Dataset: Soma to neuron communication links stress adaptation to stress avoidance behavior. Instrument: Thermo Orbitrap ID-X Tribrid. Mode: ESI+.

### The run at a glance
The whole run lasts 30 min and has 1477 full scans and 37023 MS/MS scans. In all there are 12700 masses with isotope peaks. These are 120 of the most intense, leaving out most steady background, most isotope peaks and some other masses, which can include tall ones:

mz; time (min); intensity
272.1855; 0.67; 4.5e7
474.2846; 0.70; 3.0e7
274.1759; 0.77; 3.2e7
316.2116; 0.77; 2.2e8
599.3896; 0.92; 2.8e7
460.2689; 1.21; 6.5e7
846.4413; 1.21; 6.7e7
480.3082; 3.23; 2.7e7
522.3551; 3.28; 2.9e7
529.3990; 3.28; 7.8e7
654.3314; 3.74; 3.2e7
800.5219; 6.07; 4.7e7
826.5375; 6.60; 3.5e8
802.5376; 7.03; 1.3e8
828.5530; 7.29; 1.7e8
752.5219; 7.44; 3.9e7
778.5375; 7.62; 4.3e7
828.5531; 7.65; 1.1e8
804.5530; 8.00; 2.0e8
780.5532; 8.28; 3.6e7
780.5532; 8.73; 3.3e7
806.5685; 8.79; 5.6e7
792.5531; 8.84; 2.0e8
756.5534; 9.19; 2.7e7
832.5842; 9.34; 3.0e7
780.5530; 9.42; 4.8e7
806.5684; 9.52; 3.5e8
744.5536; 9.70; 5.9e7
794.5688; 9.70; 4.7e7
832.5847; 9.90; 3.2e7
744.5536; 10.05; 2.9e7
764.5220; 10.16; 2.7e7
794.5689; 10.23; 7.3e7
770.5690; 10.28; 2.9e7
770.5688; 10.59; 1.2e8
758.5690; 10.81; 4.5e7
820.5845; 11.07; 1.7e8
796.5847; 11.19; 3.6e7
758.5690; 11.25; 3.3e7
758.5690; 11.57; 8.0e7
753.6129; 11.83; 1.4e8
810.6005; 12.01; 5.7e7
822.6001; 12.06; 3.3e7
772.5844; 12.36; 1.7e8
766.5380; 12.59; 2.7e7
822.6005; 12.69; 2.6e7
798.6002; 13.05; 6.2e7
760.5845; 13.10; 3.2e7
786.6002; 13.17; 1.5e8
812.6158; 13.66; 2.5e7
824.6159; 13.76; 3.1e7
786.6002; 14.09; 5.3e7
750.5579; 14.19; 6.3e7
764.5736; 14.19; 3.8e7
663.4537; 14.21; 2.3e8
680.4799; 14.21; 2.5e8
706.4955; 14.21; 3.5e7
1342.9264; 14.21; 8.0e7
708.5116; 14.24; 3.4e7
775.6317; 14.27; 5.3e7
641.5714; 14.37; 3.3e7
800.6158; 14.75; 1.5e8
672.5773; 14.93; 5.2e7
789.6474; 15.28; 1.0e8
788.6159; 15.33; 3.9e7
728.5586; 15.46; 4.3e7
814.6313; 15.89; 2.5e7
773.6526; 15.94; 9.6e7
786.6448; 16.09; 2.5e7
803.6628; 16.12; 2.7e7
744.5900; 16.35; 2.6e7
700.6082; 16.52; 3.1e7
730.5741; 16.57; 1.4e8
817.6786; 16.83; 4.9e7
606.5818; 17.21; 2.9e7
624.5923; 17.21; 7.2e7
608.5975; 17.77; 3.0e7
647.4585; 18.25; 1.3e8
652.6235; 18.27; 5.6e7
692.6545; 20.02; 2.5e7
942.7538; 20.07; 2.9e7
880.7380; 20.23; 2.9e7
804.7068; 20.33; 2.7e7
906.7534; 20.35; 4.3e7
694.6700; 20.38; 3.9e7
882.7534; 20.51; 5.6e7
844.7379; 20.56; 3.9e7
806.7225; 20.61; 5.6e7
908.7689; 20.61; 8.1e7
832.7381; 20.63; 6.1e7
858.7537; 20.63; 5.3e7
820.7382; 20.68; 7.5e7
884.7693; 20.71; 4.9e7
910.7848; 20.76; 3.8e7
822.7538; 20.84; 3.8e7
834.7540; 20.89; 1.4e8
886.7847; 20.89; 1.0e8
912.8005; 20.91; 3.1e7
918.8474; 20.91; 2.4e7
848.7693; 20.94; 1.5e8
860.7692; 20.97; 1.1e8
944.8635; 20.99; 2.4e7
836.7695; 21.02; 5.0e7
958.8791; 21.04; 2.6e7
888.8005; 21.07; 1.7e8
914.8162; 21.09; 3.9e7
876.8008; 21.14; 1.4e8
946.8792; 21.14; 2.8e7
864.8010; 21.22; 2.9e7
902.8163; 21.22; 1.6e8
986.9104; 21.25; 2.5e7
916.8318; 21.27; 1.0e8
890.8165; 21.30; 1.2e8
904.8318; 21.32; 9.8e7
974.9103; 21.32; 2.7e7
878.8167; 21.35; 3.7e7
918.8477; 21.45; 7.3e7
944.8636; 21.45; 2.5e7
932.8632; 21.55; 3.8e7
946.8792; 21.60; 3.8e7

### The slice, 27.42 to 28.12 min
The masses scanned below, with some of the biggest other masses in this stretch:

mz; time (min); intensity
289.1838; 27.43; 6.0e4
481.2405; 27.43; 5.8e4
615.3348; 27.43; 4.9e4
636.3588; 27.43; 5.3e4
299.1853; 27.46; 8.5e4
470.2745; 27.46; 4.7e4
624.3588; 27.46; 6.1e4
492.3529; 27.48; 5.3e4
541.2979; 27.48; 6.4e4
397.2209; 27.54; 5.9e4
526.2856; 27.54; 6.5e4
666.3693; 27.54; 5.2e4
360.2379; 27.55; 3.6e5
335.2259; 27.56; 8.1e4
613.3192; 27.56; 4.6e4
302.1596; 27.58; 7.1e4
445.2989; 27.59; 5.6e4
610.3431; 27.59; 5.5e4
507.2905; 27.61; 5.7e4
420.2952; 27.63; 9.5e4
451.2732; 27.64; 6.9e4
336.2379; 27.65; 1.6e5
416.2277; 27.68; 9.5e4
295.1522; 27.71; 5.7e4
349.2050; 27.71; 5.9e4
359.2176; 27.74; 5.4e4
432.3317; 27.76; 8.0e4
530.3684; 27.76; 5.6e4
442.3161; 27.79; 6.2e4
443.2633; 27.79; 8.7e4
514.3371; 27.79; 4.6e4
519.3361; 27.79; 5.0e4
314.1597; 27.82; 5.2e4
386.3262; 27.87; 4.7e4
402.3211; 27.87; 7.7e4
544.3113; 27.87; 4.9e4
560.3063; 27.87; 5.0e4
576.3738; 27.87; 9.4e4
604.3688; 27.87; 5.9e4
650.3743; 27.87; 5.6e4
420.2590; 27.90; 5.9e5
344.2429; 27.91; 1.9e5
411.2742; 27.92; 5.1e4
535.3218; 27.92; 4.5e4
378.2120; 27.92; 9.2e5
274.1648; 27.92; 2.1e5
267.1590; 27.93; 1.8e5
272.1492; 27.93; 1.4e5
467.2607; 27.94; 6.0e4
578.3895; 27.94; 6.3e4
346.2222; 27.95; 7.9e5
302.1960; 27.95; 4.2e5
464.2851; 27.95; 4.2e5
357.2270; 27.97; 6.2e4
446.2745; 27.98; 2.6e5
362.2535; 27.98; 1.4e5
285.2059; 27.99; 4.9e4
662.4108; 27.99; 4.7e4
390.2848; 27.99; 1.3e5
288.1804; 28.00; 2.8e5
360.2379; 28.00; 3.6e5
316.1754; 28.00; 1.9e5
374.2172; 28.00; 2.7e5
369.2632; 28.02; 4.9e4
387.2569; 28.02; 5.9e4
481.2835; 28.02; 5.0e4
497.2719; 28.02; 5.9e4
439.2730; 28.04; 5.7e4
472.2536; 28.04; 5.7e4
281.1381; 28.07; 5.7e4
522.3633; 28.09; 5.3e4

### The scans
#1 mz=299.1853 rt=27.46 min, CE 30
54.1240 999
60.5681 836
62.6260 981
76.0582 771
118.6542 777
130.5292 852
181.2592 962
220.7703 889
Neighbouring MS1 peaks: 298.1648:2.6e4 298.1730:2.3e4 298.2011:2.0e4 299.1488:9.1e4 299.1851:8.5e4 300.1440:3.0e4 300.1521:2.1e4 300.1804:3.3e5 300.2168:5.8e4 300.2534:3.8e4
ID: Ion formula probably C16H27O5+. This ion alone may not settle the call. Much of the strong signal is not assigned to this ion. The spectrum may be mixed.

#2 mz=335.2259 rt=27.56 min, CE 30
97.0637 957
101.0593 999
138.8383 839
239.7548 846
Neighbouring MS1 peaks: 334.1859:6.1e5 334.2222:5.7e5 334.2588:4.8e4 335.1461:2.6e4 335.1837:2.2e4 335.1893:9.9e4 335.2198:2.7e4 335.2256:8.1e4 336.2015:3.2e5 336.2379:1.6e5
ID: Composition C16H32NO6+; not identified further. What was isolated is the M+1 isotope of that ion. Confidence 0.93. The spectrum may be mixed.

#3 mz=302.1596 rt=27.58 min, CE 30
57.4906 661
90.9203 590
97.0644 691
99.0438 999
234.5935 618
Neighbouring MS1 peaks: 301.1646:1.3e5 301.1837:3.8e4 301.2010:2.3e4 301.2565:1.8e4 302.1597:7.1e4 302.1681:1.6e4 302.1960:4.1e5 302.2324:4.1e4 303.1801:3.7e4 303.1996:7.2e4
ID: Ion formula probably C14H24NO6+. Much of the strong signal is not assigned to this ion. The spectrum may be mixed.

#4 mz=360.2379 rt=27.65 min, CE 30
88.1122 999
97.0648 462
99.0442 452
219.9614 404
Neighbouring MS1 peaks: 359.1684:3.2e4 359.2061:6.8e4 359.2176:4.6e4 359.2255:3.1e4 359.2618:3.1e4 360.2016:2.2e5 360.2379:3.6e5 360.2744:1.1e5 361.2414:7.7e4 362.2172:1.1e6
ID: Composition C18H34NO6+; not identified further. Confidence 0.92.

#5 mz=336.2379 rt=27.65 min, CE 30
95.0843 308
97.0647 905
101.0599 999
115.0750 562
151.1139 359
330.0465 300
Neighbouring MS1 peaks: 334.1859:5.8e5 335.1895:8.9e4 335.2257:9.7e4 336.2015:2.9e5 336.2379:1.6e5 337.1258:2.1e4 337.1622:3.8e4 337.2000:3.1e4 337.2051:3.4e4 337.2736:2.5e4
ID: Assigned ions: 115.0750 C6H11O2+, 101.0599 C5H9O2+, 97.0647 C6H9O+. Composition C16H34NO6+; not identified further. Confidence 0.99.

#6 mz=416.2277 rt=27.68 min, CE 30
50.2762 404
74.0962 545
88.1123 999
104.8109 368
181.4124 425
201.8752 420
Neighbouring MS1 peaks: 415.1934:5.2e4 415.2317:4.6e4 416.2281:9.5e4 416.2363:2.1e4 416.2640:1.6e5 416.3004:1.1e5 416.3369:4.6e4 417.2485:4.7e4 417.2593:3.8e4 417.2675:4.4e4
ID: Ion formula probably C20H34NO8+. This ion alone may not settle the call. Much of the strong signal is not assigned to this ion. The spectrum may be mixed.

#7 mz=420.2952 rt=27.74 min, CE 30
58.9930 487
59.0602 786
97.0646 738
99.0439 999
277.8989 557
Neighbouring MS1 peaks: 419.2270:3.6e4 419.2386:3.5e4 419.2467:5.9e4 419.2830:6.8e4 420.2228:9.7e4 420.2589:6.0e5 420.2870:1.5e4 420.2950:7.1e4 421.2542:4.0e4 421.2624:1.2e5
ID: Ion formula probably C21H42NO7+. This ion alone may not settle the call. Much of the strong signal is not assigned to this ion. The spectrum may be mixed.

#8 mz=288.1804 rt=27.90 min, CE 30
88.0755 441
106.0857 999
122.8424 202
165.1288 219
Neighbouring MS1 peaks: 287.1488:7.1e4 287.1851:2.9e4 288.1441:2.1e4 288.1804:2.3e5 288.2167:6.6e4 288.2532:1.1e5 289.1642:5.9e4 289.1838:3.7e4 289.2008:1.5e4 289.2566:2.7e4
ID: Assigned product ions: 106.0857 C4H12NO2+, 88.0755 C4H10NO+. Composition C14H26NO5+; not identified further. Confidence 0.91.

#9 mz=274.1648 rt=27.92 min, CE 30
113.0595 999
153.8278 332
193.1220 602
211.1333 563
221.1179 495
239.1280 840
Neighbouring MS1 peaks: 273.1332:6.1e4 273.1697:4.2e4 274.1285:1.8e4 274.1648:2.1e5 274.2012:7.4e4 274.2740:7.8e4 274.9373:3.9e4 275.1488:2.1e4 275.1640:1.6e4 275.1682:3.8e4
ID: Ion C13H24NO5+, likely [M+NH4]+ of C13H20O5; structure open. Confidence 0.97.

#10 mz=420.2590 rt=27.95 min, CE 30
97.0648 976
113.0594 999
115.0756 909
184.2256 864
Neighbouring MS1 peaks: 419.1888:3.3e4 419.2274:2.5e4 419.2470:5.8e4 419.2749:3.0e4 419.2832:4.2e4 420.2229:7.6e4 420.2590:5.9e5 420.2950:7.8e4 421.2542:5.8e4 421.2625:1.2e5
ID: Composition C20H38NO8+; not identified further. Confidence 0.94.

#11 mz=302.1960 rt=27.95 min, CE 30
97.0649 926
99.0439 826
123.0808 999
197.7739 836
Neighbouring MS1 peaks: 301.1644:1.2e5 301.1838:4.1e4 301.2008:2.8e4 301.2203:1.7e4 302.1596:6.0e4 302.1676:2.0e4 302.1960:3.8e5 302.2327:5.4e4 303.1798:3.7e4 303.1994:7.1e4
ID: Composition C15H28NO5+; not identified further. Confidence 0.98.

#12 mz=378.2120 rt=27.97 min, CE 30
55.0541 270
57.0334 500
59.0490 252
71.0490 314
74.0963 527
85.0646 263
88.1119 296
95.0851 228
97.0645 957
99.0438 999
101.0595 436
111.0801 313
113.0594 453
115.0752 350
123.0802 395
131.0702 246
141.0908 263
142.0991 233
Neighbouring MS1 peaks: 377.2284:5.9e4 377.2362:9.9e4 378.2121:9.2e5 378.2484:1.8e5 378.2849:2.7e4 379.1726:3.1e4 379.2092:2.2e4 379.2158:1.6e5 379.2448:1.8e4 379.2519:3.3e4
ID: Composition C17H32NO8+; not identified further. Confidence 0.91.

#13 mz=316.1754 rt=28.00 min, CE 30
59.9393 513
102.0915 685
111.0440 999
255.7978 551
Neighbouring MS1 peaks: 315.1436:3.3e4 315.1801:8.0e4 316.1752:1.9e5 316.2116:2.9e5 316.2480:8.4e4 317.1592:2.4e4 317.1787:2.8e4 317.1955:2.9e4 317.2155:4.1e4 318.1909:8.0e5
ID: Fragments: 111.0440 C6H7O2+, 102.0915 C5H12NO+. Ion formula probably C15H26NO6+. Confidence 0.72. The spectrum may be mixed.

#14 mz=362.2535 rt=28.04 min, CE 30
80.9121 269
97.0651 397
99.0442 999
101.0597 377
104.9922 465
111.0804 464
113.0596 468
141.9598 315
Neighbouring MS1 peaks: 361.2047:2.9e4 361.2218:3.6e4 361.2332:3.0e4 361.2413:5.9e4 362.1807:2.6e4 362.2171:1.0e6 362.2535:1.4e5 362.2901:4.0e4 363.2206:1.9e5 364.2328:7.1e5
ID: Assigned product ions: 113.0596 C6H9O2+, 111.0804 C7H11O+, 99.0442 C5H7O2+. Ion formula probably C18H36NO6+. Confidence 0.85. The spectrum may be mixed.

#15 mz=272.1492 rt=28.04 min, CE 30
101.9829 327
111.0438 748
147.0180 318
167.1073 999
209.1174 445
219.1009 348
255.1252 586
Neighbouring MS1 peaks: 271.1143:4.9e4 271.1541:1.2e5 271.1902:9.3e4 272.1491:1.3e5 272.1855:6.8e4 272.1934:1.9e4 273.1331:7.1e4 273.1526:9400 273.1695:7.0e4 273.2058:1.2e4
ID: Composition C13H22NO5+; not identified further. This scan alone may not settle the call. Confidence 0.97.

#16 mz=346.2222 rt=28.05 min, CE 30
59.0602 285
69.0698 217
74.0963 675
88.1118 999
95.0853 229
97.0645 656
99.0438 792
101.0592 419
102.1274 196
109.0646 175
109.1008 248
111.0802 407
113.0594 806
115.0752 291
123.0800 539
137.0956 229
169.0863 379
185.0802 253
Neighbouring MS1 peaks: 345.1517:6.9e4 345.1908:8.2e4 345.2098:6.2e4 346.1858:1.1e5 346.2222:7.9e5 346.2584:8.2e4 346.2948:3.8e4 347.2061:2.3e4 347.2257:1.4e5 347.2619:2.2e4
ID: Ion formula probably C17H32NO6+. This scan alone may not settle the call. Confidence 0.71.

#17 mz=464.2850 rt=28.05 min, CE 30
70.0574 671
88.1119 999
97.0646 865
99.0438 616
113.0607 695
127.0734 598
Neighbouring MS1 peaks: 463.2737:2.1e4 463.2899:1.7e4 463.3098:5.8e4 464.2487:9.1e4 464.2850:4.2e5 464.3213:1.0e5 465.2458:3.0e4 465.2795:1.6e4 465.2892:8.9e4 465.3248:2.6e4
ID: Ion formula probably C22H42NO9+. This scan alone may not settle the call. Confidence 0.74.

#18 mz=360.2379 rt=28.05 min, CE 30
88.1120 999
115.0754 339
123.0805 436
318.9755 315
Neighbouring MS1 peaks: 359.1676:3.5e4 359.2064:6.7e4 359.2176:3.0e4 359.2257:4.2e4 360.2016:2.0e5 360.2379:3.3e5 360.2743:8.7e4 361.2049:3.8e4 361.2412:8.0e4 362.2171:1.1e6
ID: Assigned product ions: 123.0805 C8H11O+, 115.0754 C6H11O2+, 88.1120 C5H14N+. Composition C18H34NO6+; not identified further. Confidence 0.90.

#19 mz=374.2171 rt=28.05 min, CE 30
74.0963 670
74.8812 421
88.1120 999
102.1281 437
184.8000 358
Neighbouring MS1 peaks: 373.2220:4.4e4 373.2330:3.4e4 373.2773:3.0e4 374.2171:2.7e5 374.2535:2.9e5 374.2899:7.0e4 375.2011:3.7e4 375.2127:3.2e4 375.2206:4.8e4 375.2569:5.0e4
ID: Ion formula probably C18H32NO7+. Confidence 0.86. The spectrum may be mixed.

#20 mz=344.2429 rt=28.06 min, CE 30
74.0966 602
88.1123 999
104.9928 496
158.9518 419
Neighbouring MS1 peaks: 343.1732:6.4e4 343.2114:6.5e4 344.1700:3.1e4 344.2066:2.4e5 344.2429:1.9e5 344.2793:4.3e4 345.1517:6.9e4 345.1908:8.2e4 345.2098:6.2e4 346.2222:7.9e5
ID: Peaks explained: 88.1123 C5H14N+, 74.0966 C4H12N+. Ion formula probably C18H34NO5+. Confidence 0.54. The spectrum may be mixed.

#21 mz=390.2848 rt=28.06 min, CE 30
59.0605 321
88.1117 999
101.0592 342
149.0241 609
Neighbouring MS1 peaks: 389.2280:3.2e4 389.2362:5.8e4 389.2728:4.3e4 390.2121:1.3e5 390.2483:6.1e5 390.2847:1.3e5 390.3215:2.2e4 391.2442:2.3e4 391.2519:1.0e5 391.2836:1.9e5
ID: Ion formula probably C20H40NO6+. This ion alone may not settle the call. Confidence 0.86. The spectrum may be mixed.

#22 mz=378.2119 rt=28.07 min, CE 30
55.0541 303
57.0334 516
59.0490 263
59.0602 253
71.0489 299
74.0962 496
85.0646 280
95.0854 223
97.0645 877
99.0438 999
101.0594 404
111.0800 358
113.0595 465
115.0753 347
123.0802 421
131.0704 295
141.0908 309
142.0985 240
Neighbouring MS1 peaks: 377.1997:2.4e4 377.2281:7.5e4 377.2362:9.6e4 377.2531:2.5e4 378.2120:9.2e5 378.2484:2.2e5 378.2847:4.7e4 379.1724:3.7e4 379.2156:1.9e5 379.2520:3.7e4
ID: Composition C17H32NO8+; not identified further. Confidence 0.91.

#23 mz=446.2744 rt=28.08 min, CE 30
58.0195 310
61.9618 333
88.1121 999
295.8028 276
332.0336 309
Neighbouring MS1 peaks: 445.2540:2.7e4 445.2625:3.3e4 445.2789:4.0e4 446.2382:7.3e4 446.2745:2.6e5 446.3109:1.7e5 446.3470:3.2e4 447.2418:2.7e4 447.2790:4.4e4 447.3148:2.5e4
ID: Ion formula probably C22H40NO8+. This ion alone may not settle the call. Much of the strong signal is not assigned to this ion. The spectrum may be mixed.

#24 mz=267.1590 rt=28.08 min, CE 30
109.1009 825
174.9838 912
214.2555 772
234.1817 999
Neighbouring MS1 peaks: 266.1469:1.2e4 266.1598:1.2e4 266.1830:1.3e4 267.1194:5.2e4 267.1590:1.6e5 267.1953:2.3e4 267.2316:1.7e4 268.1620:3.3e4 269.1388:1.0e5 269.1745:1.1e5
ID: Composition C15H23O4+; not identified further. This scan alone may not settle the call. Much of the strong signal is not assigned to this ion.

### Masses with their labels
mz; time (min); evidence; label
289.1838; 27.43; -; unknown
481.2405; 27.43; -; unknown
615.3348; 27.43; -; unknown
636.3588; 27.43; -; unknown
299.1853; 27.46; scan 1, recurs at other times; tentatively C16H27O5+ (the spectrum may be mixed) (perhaps background, or a peak's tail)
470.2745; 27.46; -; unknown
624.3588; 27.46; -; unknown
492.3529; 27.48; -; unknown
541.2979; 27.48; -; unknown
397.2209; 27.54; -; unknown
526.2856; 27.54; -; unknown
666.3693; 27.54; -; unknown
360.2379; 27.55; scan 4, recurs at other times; C18H34NO6+ (perhaps background, or a peak's tail)
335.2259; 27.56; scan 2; perhaps an isotope peak of C16H32NO6+
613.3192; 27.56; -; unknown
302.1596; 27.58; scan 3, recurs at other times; tentatively C14H24NO6+ (the spectrum may be mixed) (perhaps background, or a peak's tail)
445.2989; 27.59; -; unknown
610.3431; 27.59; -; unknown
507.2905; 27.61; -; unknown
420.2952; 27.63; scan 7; tentatively C21H42NO7+ (the spectrum may be mixed)
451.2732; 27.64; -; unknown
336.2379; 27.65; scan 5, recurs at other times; C16H34NO6+ (perhaps background, or a peak's tail)
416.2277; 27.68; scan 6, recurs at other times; tentatively C20H34NO8+ (the spectrum may be mixed) (perhaps background, or a peak's tail)
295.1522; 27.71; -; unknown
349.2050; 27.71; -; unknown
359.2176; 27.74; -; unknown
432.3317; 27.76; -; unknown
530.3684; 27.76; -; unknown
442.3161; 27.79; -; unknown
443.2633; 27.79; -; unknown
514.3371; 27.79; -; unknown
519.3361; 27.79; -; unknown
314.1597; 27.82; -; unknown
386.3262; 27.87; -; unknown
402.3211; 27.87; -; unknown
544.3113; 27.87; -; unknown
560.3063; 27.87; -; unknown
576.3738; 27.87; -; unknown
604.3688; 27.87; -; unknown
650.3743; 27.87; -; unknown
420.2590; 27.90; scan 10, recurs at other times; C20H38NO8+ (perhaps background, or a peak's tail)
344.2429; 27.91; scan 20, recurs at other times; tentatively C18H34NO5+ (the spectrum may be mixed) (perhaps background, or a peak's tail)
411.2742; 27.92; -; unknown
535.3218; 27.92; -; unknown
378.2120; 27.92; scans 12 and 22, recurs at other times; C17H32NO8+ (perhaps background, or a peak's tail)
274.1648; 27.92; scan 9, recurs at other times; probably C13H20O5 [M+NH4]+ (perhaps background, or a peak's tail)
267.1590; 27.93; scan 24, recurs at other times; probably C15H23O4+ (the spectrum may be mixed) (perhaps background, or a peak's tail)
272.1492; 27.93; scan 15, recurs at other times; probably C13H22NO5+ (perhaps background, or a peak's tail)
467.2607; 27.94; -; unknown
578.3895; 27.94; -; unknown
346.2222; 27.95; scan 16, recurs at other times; tentatively C17H32NO6+ (perhaps background, or a peak's tail)
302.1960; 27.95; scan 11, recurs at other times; C15H28NO5+ (perhaps background, or a peak's tail)
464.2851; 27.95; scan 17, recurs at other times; tentatively C22H42NO9+ (perhaps background, or a peak's tail)
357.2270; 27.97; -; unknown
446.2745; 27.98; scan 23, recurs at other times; tentatively C22H40NO8+ (the spectrum may be mixed) (perhaps background, or a peak's tail)
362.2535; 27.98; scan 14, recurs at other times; tentatively C18H36NO6+ (the spectrum may be mixed) (perhaps background, or a peak's tail)
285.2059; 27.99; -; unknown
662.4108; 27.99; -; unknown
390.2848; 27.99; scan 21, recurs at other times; tentatively C20H40NO6+ (the spectrum may be mixed) (perhaps background, or a peak's tail)
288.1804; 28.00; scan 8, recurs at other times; C14H26NO5+ (perhaps background, or a peak's tail)
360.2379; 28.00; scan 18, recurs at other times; C18H34NO6+ (perhaps background, or a peak's tail)
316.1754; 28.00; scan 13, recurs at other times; tentatively C15H26NO6+ (the spectrum may be mixed) (perhaps background, or a peak's tail)
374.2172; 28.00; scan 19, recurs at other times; tentatively C18H32NO7+ (the spectrum may be mixed) (perhaps background, or a peak's tail)
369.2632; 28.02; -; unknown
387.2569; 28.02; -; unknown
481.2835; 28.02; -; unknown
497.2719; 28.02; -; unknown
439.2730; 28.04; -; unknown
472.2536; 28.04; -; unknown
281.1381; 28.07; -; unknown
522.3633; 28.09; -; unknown